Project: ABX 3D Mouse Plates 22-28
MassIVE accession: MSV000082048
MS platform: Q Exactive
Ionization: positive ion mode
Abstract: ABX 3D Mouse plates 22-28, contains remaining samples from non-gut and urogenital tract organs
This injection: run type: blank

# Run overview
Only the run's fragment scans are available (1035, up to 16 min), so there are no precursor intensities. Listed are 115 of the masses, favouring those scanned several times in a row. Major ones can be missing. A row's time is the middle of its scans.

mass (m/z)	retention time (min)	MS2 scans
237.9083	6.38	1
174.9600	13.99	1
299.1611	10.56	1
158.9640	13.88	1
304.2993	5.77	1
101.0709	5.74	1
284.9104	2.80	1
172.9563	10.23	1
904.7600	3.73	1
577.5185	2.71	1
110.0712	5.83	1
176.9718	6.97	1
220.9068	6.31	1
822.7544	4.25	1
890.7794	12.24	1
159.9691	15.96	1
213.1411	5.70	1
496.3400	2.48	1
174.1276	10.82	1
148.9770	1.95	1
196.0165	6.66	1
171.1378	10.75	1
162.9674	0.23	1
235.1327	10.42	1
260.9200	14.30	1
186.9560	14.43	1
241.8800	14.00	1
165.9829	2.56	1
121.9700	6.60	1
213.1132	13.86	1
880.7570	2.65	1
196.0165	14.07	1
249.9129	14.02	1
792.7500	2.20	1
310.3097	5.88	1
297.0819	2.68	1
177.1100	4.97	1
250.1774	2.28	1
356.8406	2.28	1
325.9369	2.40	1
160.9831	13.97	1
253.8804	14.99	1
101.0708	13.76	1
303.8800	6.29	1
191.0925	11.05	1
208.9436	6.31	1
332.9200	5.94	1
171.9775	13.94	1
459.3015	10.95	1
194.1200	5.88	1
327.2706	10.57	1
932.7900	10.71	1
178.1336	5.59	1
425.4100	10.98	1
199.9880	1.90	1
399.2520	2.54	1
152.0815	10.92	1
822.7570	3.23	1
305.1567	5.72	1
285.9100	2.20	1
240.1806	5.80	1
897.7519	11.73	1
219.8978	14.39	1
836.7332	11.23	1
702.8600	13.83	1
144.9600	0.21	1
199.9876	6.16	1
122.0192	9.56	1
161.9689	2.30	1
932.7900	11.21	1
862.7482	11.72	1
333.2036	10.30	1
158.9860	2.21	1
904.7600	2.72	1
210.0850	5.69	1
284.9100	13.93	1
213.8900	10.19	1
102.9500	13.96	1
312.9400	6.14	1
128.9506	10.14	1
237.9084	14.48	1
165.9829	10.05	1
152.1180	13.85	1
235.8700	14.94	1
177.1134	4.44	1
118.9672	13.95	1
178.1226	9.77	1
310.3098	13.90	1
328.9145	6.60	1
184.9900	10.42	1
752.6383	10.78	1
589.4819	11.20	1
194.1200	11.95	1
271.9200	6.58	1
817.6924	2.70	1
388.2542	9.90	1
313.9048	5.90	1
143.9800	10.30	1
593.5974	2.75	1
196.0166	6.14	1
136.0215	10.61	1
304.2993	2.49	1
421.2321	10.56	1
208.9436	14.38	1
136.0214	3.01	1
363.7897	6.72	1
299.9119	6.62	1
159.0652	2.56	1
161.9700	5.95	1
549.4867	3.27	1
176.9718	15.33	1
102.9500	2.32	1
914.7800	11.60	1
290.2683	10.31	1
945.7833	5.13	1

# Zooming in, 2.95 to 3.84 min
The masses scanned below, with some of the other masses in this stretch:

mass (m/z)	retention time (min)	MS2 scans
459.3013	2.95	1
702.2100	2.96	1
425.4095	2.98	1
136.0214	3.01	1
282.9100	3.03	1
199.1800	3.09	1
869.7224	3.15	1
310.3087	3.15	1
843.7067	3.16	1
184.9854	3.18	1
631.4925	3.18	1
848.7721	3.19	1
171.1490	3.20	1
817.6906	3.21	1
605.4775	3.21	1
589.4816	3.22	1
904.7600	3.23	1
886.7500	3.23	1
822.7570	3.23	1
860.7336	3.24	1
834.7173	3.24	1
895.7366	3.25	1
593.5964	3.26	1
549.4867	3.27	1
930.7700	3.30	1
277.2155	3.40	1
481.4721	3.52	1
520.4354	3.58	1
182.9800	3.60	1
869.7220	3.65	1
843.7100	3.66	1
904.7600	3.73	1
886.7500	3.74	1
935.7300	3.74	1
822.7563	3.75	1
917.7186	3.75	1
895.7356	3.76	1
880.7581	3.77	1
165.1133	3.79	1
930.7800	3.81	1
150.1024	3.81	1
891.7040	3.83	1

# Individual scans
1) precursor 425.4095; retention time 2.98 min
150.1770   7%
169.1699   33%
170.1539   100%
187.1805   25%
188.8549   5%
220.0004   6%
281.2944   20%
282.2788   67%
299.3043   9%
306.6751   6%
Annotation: Likely formula C26H52N2O2 ([M+H]+, ion C26H53N2O2+). Confidence 0.99.
Peak formulas, by exact mass: 299.3043: C18H39N2O+; 282.2788: C18H36NO+; 281.2944: C18H37N2+; 187.1805: C10H23N2O+; 170.1539: C10H20NO+; 169.1699: C10H21N2+
Possible structures for C26H52N2O2 [M+H]+ (probability): CCCCCCCCCCCCCCCC(=O)NCCNC(=O)CCCCCCC (in silico), p=0.20; none of these, p=0.80

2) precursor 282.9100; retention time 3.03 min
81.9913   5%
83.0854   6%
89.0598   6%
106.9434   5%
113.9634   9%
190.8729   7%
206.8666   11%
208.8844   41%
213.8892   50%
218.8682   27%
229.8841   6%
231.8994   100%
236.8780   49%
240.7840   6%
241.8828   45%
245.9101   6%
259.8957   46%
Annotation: Likely inorganic or metal-containing ion. Confidence 0.80.

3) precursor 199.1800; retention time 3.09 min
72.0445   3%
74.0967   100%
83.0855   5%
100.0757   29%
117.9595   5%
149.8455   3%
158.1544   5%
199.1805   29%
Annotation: Likely formula C11H22N2O ([M+H]+, ion C11H23N2O+). Confidence 0.95. Class: Organic carbonic acids and derivatives.
Peak formulas, by exact mass: 199.1805: precursor; 158.1544: C9H20NO+ (loss of C2H3N); 100.0757: C5H10NO+ (loss of C6H13N); 83.0855: C6H11+; 74.0967: C4H12N+
Possible structures for C11H22N2O [M+H]+ (probability): 3-cyclohexyl-1,1-diethylurea, CCN(CC)C(=O)NC1CCCCC1, p=0.20; none of these, p=0.80

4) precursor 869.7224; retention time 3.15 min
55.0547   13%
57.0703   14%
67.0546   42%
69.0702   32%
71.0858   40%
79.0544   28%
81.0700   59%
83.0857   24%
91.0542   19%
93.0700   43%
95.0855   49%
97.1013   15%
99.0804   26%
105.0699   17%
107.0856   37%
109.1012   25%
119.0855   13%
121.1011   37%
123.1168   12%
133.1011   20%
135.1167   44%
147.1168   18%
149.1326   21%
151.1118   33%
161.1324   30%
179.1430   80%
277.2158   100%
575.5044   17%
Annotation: Ion formula C55H97O7+; adduct and structure open. This ion alone may not settle the call. Confidence 0.91.
Peak formulas, by exact mass: 575.5044: C37H67O4+; 277.2158: C18H29O2+; 179.1430: C12H19O+; 161.1324: C12H17+; 151.1118: C10H15O+; 149.1326: C11H17+; 147.1168: C11H15+; 135.1167: C10H15+; 133.1011: C10H13+; 123.1168: C9H15+; 121.1011: C9H13+; 119.0855: C9H11+; 109.1012: C8H13+; 107.0856: C8H11+; 105.0699: C8H9+; 99.0804: C6H11O+; 97.1013: C7H13+; 95.0855: C7H11+; 93.0700: C7H9+; 91.0542: C7H7+; 83.0857: C6H11+; 81.0700: C6H9+; 79.0544: C6H7+; 71.0858: C5H11+; 69.0702: C5H9+; 67.0546: C5H7+; 57.0703: C4H9+; 55.0547: C4H7+

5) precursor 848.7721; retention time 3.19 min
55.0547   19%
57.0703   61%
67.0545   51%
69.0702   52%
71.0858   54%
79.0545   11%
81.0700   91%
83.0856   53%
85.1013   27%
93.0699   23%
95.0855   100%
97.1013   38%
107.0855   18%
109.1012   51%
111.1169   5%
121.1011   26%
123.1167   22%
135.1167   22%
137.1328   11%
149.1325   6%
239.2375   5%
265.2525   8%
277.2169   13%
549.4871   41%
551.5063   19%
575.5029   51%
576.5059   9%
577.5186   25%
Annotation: Lipid: TG 50:2 (C53H98O6, [M+NH4]+).
Peak formulas, by exact mass: 577.5186: C37H69O4+; 575.5029: C37H67O4+; 549.4871: C35H65O4+; 277.2169: C18H29O2+; 265.2525: C18H33O+; 239.2375: C16H31O+; 149.1325: C11H17+; 137.1328: C10H17+; 135.1167: C10H15+; 123.1167: C9H15+; 121.1011: C9H13+; 111.1169: C8H15+; 109.1012: C8H13+; 107.0855: C8H11+; 97.1013: C7H13+; 95.0855: C7H11+; 93.0699: C7H9+; 85.1013: C6H13+; 83.0856: C6H11+; 81.0700: C6H9+; 79.0545: C6H7+; 71.0858: C5H11+; 69.0702: C5H9+; 67.0545: C5H7+; 57.0703: C4H9+; 55.0547: C4H7+

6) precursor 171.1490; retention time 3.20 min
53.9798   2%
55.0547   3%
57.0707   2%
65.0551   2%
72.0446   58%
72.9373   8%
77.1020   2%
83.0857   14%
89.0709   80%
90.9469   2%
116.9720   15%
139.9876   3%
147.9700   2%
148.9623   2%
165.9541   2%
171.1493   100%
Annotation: Likely formula C9H18N2O ([M+H]+, ion C9H19N2O+). Confidence 0.98.
Peak formulas, by exact mass: 171.1493: precursor; 89.0709: C3H9N2O+ (loss of C6H10); 83.0857: C6H11+ (loss of C3H8N2O); 72.0446: C3H6NO+ (loss of C6H13N); 55.0547: C4H7+
Possible structures for C9H18N2O [M+H]+ (probability): 3-Cyclohexyl-1,1-dimethylurea, CN(C)C(=O)NC1CCCCC1, p=0.35; none of these, p=0.65

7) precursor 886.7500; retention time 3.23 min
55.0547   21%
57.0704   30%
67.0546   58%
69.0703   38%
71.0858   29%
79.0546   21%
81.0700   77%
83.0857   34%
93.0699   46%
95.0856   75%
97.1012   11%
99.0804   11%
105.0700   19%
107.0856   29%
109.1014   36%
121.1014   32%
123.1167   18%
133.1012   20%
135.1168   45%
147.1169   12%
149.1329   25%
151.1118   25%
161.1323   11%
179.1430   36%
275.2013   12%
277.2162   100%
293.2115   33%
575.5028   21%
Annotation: Likely formula C55H96O7 ([M+NH4]+, ion C55H100NO7+). Confidence 0.92. Class: Glycerolipids.
Peak formulas, by exact mass: 575.5028: C37H67O4+; 293.2115: C18H29O3+; 277.2162: C18H29O2+; 275.2013: C18H27O2+; 179.1430: C12H19O+; 161.1323: C12H17+; 151.1118: C10H15O+; 149.1329: C11H17+; 147.1169: C11H15+; 135.1168: C10H15+; 133.1012: C10H13+; 123.1167: C9H15+; 121.1014: C9H13+; 109.1014: C8H13+; 107.0856: C8H11+; 105.0700: C8H9+; 99.0804: C6H11O+; 97.1012: C7H13+; 95.0856: C7H11+; 93.0699: C7H9+; 83.0857: C6H11+; 81.0700: C6H9+; 79.0546: C6H7+; 71.0858: C5H11+; 69.0703: C5H9+; 67.0546: C5H7+; 57.0704: C4H9+; 55.0547: C4H7+

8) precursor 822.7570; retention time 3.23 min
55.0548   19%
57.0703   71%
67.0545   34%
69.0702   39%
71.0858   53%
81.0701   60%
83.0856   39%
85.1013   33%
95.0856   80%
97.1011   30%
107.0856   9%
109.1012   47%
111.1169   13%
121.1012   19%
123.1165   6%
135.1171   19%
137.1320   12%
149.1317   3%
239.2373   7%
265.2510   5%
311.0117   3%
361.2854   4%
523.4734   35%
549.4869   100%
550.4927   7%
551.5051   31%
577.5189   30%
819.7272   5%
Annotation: triacylglycerol; TG 48:1; C51H96O6; [M+NH4]+.
Peak formulas, by exact mass: 577.5189: C37H69O4+; 551.5051: C35H67O4+; 549.4869: C35H65O4+; 523.4734: C33H63O4+; 239.2373: C16H31O+; 137.1320: C10H17+; 135.1171: C10H15+; 123.1165: C9H15+; 121.1012: C9H13+; 111.1169: C8H15+; 109.1012: C8H13+; 107.0856: C8H11+; 97.1011: C7H13+; 95.0856: C7H11+; 85.1013: C6H13+; 83.0856: C6H11+; 81.0701: C6H9+; 71.0858: C5H11+; 69.0702: C5H9+; 67.0545: C5H7+; 57.0703: C4H9+; 55.0548: C4H7+

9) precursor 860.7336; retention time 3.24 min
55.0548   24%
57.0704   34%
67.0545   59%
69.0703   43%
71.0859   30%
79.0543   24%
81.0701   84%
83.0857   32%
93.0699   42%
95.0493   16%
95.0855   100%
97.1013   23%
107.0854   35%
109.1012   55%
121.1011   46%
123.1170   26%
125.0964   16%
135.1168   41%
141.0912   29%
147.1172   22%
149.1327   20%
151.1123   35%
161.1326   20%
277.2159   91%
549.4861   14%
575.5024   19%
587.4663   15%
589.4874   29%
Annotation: Ion formula probably C53H98NO7+.
Peak formulas, by exact mass: 587.4663: C37H63O5+; 575.5024: C37H67O4+; 549.4861: C35H65O4+; 277.2159: C18H29O2+; 161.1326: C12H17+; 151.1123: C10H15O+; 149.1327: C11H17+; 147.1172: C11H15+; 141.0912: C8H13O2+; 135.1168: C10H15+; 125.0964: C8H13O+; 123.1170: C9H15+; 121.1011: C9H13+; 109.1012: C8H13+; 107.0854: C8H11+; 97.1013: C7H13+; 95.0855: C7H11+; 95.0493: C6H7O+; 93.0699: C7H9+; 83.0857: C6H11+; 81.0701: C6H9+; 79.0543: C6H7+; 71.0859: C5H11+; 69.0703: C5H9+; 67.0545: C5H7+; 57.0704: C4H9+; 55.0548: C4H7+

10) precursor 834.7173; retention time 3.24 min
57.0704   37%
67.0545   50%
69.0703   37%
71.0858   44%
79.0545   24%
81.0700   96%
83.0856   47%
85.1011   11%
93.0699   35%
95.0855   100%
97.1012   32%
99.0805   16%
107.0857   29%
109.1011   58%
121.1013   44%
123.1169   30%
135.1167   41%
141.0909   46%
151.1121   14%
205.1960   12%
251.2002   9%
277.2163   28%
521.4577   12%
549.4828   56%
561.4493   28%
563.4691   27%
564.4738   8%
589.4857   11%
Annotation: Ion formula probably C51H96NO7+.
Peak formulas, by exact mass: 589.4857: C37H65O5+; 563.4691: C35H63O5+; 561.4493: C35H61O5+; 521.4577: C33H61O4+; 277.2163: C18H29O2+; 251.2002: C16H27O2+; 205.1960: C15H25+; 151.1121: C10H15O+; 141.0909: C8H13O2+; 135.1167: C10H15+; 123.1169: C9H15+; 121.1013: C9H13+; 109.1011: C8H13+; 107.0857: C8H11+; 99.0805: C6H11O+; 97.1012: C7H13+; 95.0855: C7H11+; 93.0699: C7H9+; 85.1011: C6H13+; 83.0856: C6H11+; 81.0700: C6H9+; 79.0545: C6H7+; 71.0858: C5H11+; 69.0703: C5H9+; 67.0545: C5H7+; 57.0704: C4H9+

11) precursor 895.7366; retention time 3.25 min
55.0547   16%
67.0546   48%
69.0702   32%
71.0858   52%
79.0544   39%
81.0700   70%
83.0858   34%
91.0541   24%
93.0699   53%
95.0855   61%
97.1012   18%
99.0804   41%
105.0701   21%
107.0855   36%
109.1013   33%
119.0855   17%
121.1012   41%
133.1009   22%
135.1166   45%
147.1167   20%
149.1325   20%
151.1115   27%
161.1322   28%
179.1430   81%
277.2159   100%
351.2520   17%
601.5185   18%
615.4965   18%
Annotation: Ion formula probably C55H100NaO7+.
Peak formulas, by exact mass: 277.2159: C18H29O2+; 179.1430: C12H19O+; 161.1322: C12H17+; 151.1115: C10H15O+; 149.1325: C11H17+; 147.1167: C11H15+; 135.1166: C10H15+; 133.1009: C10H13+; 121.1012: C9H13+; 119.0855: C9H11+; 109.1013: C8H13+; 107.0855: C8H11+; 105.0701: C8H9+; 99.0804: C6H11O+; 97.1012: C7H13+; 95.0855: C7H11+; 93.0699: C7H9+; 91.0541: C7H7+; 83.0858: C6H11+; 81.0700: C6H9+; 79.0544: C6H7+; 71.0858: C5H11+; 69.0702: C5H9+; 67.0546: C5H7+; 55.0547: C4H7+

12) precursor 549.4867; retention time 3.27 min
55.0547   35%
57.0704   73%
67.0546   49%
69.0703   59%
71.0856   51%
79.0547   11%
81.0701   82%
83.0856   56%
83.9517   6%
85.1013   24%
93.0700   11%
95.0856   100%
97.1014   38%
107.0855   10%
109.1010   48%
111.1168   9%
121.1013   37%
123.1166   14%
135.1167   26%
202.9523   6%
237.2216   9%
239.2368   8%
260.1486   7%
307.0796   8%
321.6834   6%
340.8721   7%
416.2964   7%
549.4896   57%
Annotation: Ion formula C35H65O4+; adduct and structure open. Confidence 1.00. Class: Glycerolipids.
Peak formulas, by exact mass: 549.4896: precursor; 239.2368: C16H31O+; 237.2216: C16H29O+; 135.1167: C10H15+; 123.1166: C9H15+; 121.1013: C9H13+; 111.1168: C8H15+; 109.1010: C8H13+; 107.0855: C8H11+; 97.1014: C7H13+; 95.0856: C7H11+; 93.0700: C7H9+; 85.1013: C6H13+; 83.0856: C6H11+; 81.0701: C6H9+; 79.0547: C6H7+; 71.0856: C5H11+; 69.0703: C5H9+; 67.0546: C5H7+; 57.0704: C4H9+; 55.0547: C4H7+

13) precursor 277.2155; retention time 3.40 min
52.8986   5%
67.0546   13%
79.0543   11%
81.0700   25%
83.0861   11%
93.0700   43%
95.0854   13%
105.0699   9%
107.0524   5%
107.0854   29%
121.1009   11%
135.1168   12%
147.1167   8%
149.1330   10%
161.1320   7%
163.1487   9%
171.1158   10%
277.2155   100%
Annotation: Ion formula C18H29O2+; adduct and structure open. Confidence 1.00. Class: Fatty Acyls.
Peak formulas, by exact mass: 277.2155: precursor; 163.1487: C12H19+; 161.1320: C12H17+; 149.1330: C11H17+; 147.1167: C11H15+; 135.1168: C10H15+; 121.1009: C9H13+; 107.0854: C8H11+; 105.0699: C8H9+; 95.0854: C7H11+; 93.0700: C7H9+; 83.0861: C6H11+; 81.0700: C6H9+; 79.0543: C6H7+; 67.0546: C5H7+

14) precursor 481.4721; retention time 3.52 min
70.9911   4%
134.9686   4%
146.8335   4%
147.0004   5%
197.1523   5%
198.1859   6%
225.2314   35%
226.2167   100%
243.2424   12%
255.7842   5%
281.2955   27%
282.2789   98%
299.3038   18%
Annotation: Likely formula C30H60N2O2 ([M+H]+, ion C30H61N2O2+). Confidence 0.95.
Peak formulas, by exact mass: 282.2789: C18H36NO+; 281.2955: C18H37N2+; 243.2424: C14H31N2O+; 226.2167: C14H28NO+; 225.2314: C14H29N2+; 198.1859: C12H24NO+
Possible structures for C30H60N2O2 [M+H]+ (probability): CCCCCCCCCCCCCCCC(=O)NCCNC(=O)CCCCCCCCCCC (in silico), p=0.18; none of these, p=0.82

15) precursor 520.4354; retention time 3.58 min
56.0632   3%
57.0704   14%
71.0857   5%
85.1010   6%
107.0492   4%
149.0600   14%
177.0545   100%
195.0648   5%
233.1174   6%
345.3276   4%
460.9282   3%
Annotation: Likely formula C32H54O4 ([M+NH4]+, ion C32H58NO4+). Confidence 0.98.
Peak formulas, by exact mass: 233.1174: C14H17O3+; 195.0648: C10H11O4+; 177.0545: C10H9O3+; 149.0600: C9H9O2+; 107.0492: C7H7O+; 85.1010: C6H13+; 71.0857: C5H11+; 57.0704: C4H9+

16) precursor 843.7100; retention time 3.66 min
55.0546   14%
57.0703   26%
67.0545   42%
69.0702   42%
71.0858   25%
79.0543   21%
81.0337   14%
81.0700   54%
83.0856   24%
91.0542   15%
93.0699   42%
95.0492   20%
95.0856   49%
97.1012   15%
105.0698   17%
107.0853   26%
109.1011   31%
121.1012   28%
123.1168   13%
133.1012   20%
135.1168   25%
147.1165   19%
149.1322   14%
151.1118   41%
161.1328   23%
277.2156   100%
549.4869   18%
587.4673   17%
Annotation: Ion formula probably C53H95O7+. This ion alone may not settle the call. Confidence 0.54.
Peak formulas, by exact mass: 587.4673: C37H63O5+; 549.4869: C35H65O4+; 277.2156: C18H29O2+; 161.1328: C12H17+; 151.1118: C10H15O+; 149.1322: C11H17+; 147.1165: C11H15+; 135.1168: C10H15+; 133.1012: C10H13+; 123.1168: C9H15+; 121.1012: C9H13+; 109.1011: C8H13+; 107.0853: C8H11+; 105.0698: C8H9+; 97.1012: C7H13+; 95.0856: C7H11+; 95.0492: C6H7O+; 93.0699: C7H9+; 91.0542: C7H7+; 83.0856: C6H11+; 81.0700: C6H9+; 81.0337: C5H5O+; 79.0543: C6H7+; 71.0858: C5H11+; 69.0702: C5H9+; 67.0545: C5H7+; 57.0703: C4H9+; 55.0546: C4H7+

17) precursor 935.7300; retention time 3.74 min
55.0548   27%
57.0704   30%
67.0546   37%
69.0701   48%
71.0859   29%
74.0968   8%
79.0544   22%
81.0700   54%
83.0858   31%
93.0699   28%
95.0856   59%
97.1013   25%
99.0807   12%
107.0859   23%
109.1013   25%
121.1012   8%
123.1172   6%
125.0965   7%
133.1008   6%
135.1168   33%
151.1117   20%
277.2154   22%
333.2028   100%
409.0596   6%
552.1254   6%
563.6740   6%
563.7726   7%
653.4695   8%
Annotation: Likely formula C57H100O8 ([M+Na]+, ion C57H100NaO8+). Confidence 0.94. Class: Glycerolipids.
Peak formulas, by exact mass: 333.2028: C18H30NaO4+; 277.2154: C18H29O2+; 151.1117: C10H15O+; 135.1168: C10H15+; 133.1008: C10H13+; 125.0965: C8H13O+; 123.1172: C9H15+; 121.1012: C9H13+; 109.1013: C8H13+; 107.0859: C8H11+; 99.0807: C6H11O+; 97.1013: C7H13+; 95.0856: C7H11+; 93.0699: C7H9+; 83.0858: C6H11+; 81.0700: C6H9+; 79.0544: C6H7+; 71.0859: C5H11+; 69.0701: C5H9+; 67.0546: C5H7+; 57.0704: C4H9+; 55.0548: C4H7+

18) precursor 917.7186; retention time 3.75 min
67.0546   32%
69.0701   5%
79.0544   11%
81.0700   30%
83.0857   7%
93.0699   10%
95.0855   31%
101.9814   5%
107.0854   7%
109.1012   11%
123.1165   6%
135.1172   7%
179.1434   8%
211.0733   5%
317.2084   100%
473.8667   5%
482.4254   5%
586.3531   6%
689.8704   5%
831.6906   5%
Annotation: Likely formula C57H98O7 ([M+Na]+, ion C57H98NaO7+). Confidence 0.87.
Peak formulas, by exact mass: 317.2084: C18H30NaO3+; 211.0733: C12H12NaO2+; 179.1434: C12H19O+; 135.1172: C10H15+; 123.1165: C9H15+; 109.1012: C8H13+; 107.0854: C8H11+; 95.0855: C7H11+; 93.0699: C7H9+; 83.0857: C6H11+; 81.0700: C6H9+; 79.0544: C6H7+; 69.0701: C5H9+; 67.0546: C5H7+

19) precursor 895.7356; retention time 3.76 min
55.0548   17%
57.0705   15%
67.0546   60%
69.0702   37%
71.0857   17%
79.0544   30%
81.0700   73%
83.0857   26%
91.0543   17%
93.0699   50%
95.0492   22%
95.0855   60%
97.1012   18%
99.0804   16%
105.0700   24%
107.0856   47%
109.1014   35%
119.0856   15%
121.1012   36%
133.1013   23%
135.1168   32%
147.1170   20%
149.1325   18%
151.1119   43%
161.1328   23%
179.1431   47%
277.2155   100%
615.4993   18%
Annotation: Elutes with scan 18, and together they fit one molecule, C57H98O7, as [M+Na]+ there and [M+H]+ here. From this scan alone: Ion formula probably C55H100NaO7+.
Peak formulas, by exact mass: 615.4993: C39H67O5+; 277.2155: C18H29O2+; 179.1431: C12H19O+; 161.1328: C12H17+; 151.1119: C10H15O+; 149.1325: C11H17+; 147.1170: C11H15+; 135.1168: C10H15+; 133.1013: C10H13+; 121.1012: C9H13+; 119.0856: C9H11+; 109.1014: C8H13+; 107.0856: C8H11+; 105.0700: C8H9+; 99.0804: C6H11O+; 97.1012: C7H13+; 95.0855: C7H11+; 95.0492: C6H7O+; 93.0699: C7H9+; 91.0543: C7H7+; 83.0857: C6H11+; 81.0700: C6H9+; 79.0544: C6H7+; 71.0857: C5H11+; 69.0702: C5H9+; 67.0546: C5H7+; 57.0705: C4H9+; 55.0548: C4H7+

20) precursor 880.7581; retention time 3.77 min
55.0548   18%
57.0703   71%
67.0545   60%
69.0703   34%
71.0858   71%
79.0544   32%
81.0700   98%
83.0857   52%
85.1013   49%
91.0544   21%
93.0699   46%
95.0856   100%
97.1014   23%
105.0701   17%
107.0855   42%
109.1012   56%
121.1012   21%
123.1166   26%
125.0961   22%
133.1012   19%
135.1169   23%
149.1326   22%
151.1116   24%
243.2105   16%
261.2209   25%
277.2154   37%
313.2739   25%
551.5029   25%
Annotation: Ion formula probably C53H102NO8+.
Peak formulas, by exact mass: 551.5029: C35H67O4+; 313.2739: C19H37O3+; 277.2154: C18H29O2+; 261.2209: C18H29O+; 243.2105: C18H27+; 151.1116: C10H15O+; 149.1326: C11H17+; 135.1169: C10H15+; 133.1012: C10H13+; 125.0961: C8H13O+; 123.1166: C9H15+; 121.1012: C9H13+; 109.1012: C8H13+; 107.0855: C8H11+; 105.0701: C8H9+; 97.1014: C7H13+; 95.0856: C7H11+; 93.0699: C7H9+; 91.0544: C7H7+; 85.1013: C6H13+; 83.0857: C6H11+; 81.0700: C6H9+; 79.0544: C6H7+; 71.0858: C5H11+; 69.0703: C5H9+; 67.0545: C5H7+; 57.0703: C4H9+; 55.0548: C4H7+

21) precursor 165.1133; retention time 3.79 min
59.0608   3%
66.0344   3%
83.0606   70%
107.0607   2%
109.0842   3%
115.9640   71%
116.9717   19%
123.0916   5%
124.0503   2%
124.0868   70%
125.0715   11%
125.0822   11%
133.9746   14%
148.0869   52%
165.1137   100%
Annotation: Ion formula probably C8H13N4+. Confidence 0.88.
Peak formulas, by exact mass: 165.1137: precursor; 148.0869: C8H10N3+ (loss of NH3); 125.0822: C5H9N4+ (loss of C3H4); 124.0868: C6H10N3+ (loss of C2H3N); 123.0916: C7H11N2+ (loss of CH2N2); 83.0606: C4H7N2+ (loss of C4H6N2); 66.0344: C4H4N+ (loss of C4H9N3); 59.0608: C2H7N2+

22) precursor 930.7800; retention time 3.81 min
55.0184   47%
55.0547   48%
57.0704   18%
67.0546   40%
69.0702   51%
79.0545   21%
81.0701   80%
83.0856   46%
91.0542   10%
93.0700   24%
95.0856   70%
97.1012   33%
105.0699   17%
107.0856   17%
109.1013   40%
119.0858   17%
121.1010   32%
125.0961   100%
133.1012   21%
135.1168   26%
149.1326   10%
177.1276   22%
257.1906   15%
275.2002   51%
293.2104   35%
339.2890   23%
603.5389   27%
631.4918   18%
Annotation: Likely formula C57H100O8 ([M+NH4]+, ion C57H104NO8+). A better scan would help confirm this. Confidence 0.76.
Peak formulas, by exact mass: 631.4918: C39H67O6+; 339.2890: C21H39O3+; 293.2104: C18H29O3+; 275.2002: C18H27O2+; 257.1906: C18H25O+; 177.1276: C12H17O+; 149.1326: C11H17+; 135.1168: C10H15+; 133.1012: C10H13+; 125.0961: C8H13O+; 121.1010: C9H13+; 119.0858: C9H11+; 109.1013: C8H13+; 107.0856: C8H11+; 105.0699: C8H9+; 97.1012: C7H13+; 95.0856: C7H11+; 93.0700: C7H9+; 91.0542: C7H7+; 83.0856: C6H11+; 81.0701: C6H9+; 79.0545: C6H7+; 69.0702: C5H9+; 67.0546: C5H7+; 57.0704: C4H9+; 55.0547: C4H7+; 55.0184: C3H3O+

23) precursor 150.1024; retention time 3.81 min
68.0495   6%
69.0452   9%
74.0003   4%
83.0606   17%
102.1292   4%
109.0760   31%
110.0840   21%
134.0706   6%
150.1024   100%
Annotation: Ion formula C8H12N3+; adduct and structure open. Confidence 0.99.
Peak formulas, by exact mass: 150.1024: precursor; 134.0706: C7H8N3+ (loss of CH4); 109.0760: C6H9N2+ (loss of C2H3N); 83.0606: C4H7N2+ (loss of C4H5N); 69.0452: C3H5N2+ (loss of C5H7N); 68.0495: C4H6N+ (loss of C4H6N2)

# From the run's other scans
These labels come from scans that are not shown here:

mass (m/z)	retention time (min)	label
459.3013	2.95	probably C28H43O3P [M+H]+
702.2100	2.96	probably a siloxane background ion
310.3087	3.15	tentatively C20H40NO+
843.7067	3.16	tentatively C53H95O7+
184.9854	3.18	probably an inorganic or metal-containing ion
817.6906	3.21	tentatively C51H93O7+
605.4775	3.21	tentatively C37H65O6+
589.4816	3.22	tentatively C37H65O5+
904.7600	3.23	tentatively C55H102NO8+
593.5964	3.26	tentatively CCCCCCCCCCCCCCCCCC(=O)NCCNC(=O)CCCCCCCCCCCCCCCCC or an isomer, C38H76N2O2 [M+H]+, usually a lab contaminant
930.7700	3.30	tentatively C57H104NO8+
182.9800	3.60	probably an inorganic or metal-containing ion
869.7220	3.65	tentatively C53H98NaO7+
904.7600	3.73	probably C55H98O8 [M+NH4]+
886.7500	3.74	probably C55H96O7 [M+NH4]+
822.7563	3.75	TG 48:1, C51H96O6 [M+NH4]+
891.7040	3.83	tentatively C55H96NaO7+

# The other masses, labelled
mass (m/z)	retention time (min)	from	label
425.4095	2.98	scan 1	probably C26H52N2O2 [M+H]+
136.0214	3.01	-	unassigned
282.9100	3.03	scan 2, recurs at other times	probably an inorganic or metal-containing ion (perhaps background, or a peak's tail)
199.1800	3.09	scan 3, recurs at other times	probably C11H22N2O [M+H]+ (perhaps background, or a peak's tail)
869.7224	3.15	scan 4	probably C55H97O7+
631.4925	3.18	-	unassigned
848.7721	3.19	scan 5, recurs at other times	TG 50:2, C53H98O6 [M+NH4]+ (perhaps background, or a peak's tail)
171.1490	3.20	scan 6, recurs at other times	probably C9H18N2O [M+H]+ (perhaps background, or a peak's tail)
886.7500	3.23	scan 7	probably C55H96O7 [M+NH4]+
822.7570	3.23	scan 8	TG 48:1, C51H96O6 [M+NH4]+
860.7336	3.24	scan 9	tentatively C53H98NO7+
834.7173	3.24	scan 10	tentatively C51H96NO7+
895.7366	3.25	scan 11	tentatively C55H100NaO7+
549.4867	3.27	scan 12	C35H65O4+
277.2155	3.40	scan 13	C18H29O2+
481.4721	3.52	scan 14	probably C30H60N2O2 [M+H]+
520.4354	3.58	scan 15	probably C32H54O4 [M+NH4]+
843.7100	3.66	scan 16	tentatively C53H95O7+
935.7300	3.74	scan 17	probably C57H100O8 [M+Na]+
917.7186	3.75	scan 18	probably C57H98O7 [M+Na]+
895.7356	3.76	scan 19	tentatively C55H100NaO7+
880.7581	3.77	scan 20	tentatively C53H102NO8+
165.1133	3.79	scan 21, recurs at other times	tentatively C8H13N4+ (perhaps background, or a peak's tail)
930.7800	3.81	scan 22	probably C57H100O8 [M+NH4]+
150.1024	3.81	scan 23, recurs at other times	C8H12N3+ (perhaps background, or a peak's tail)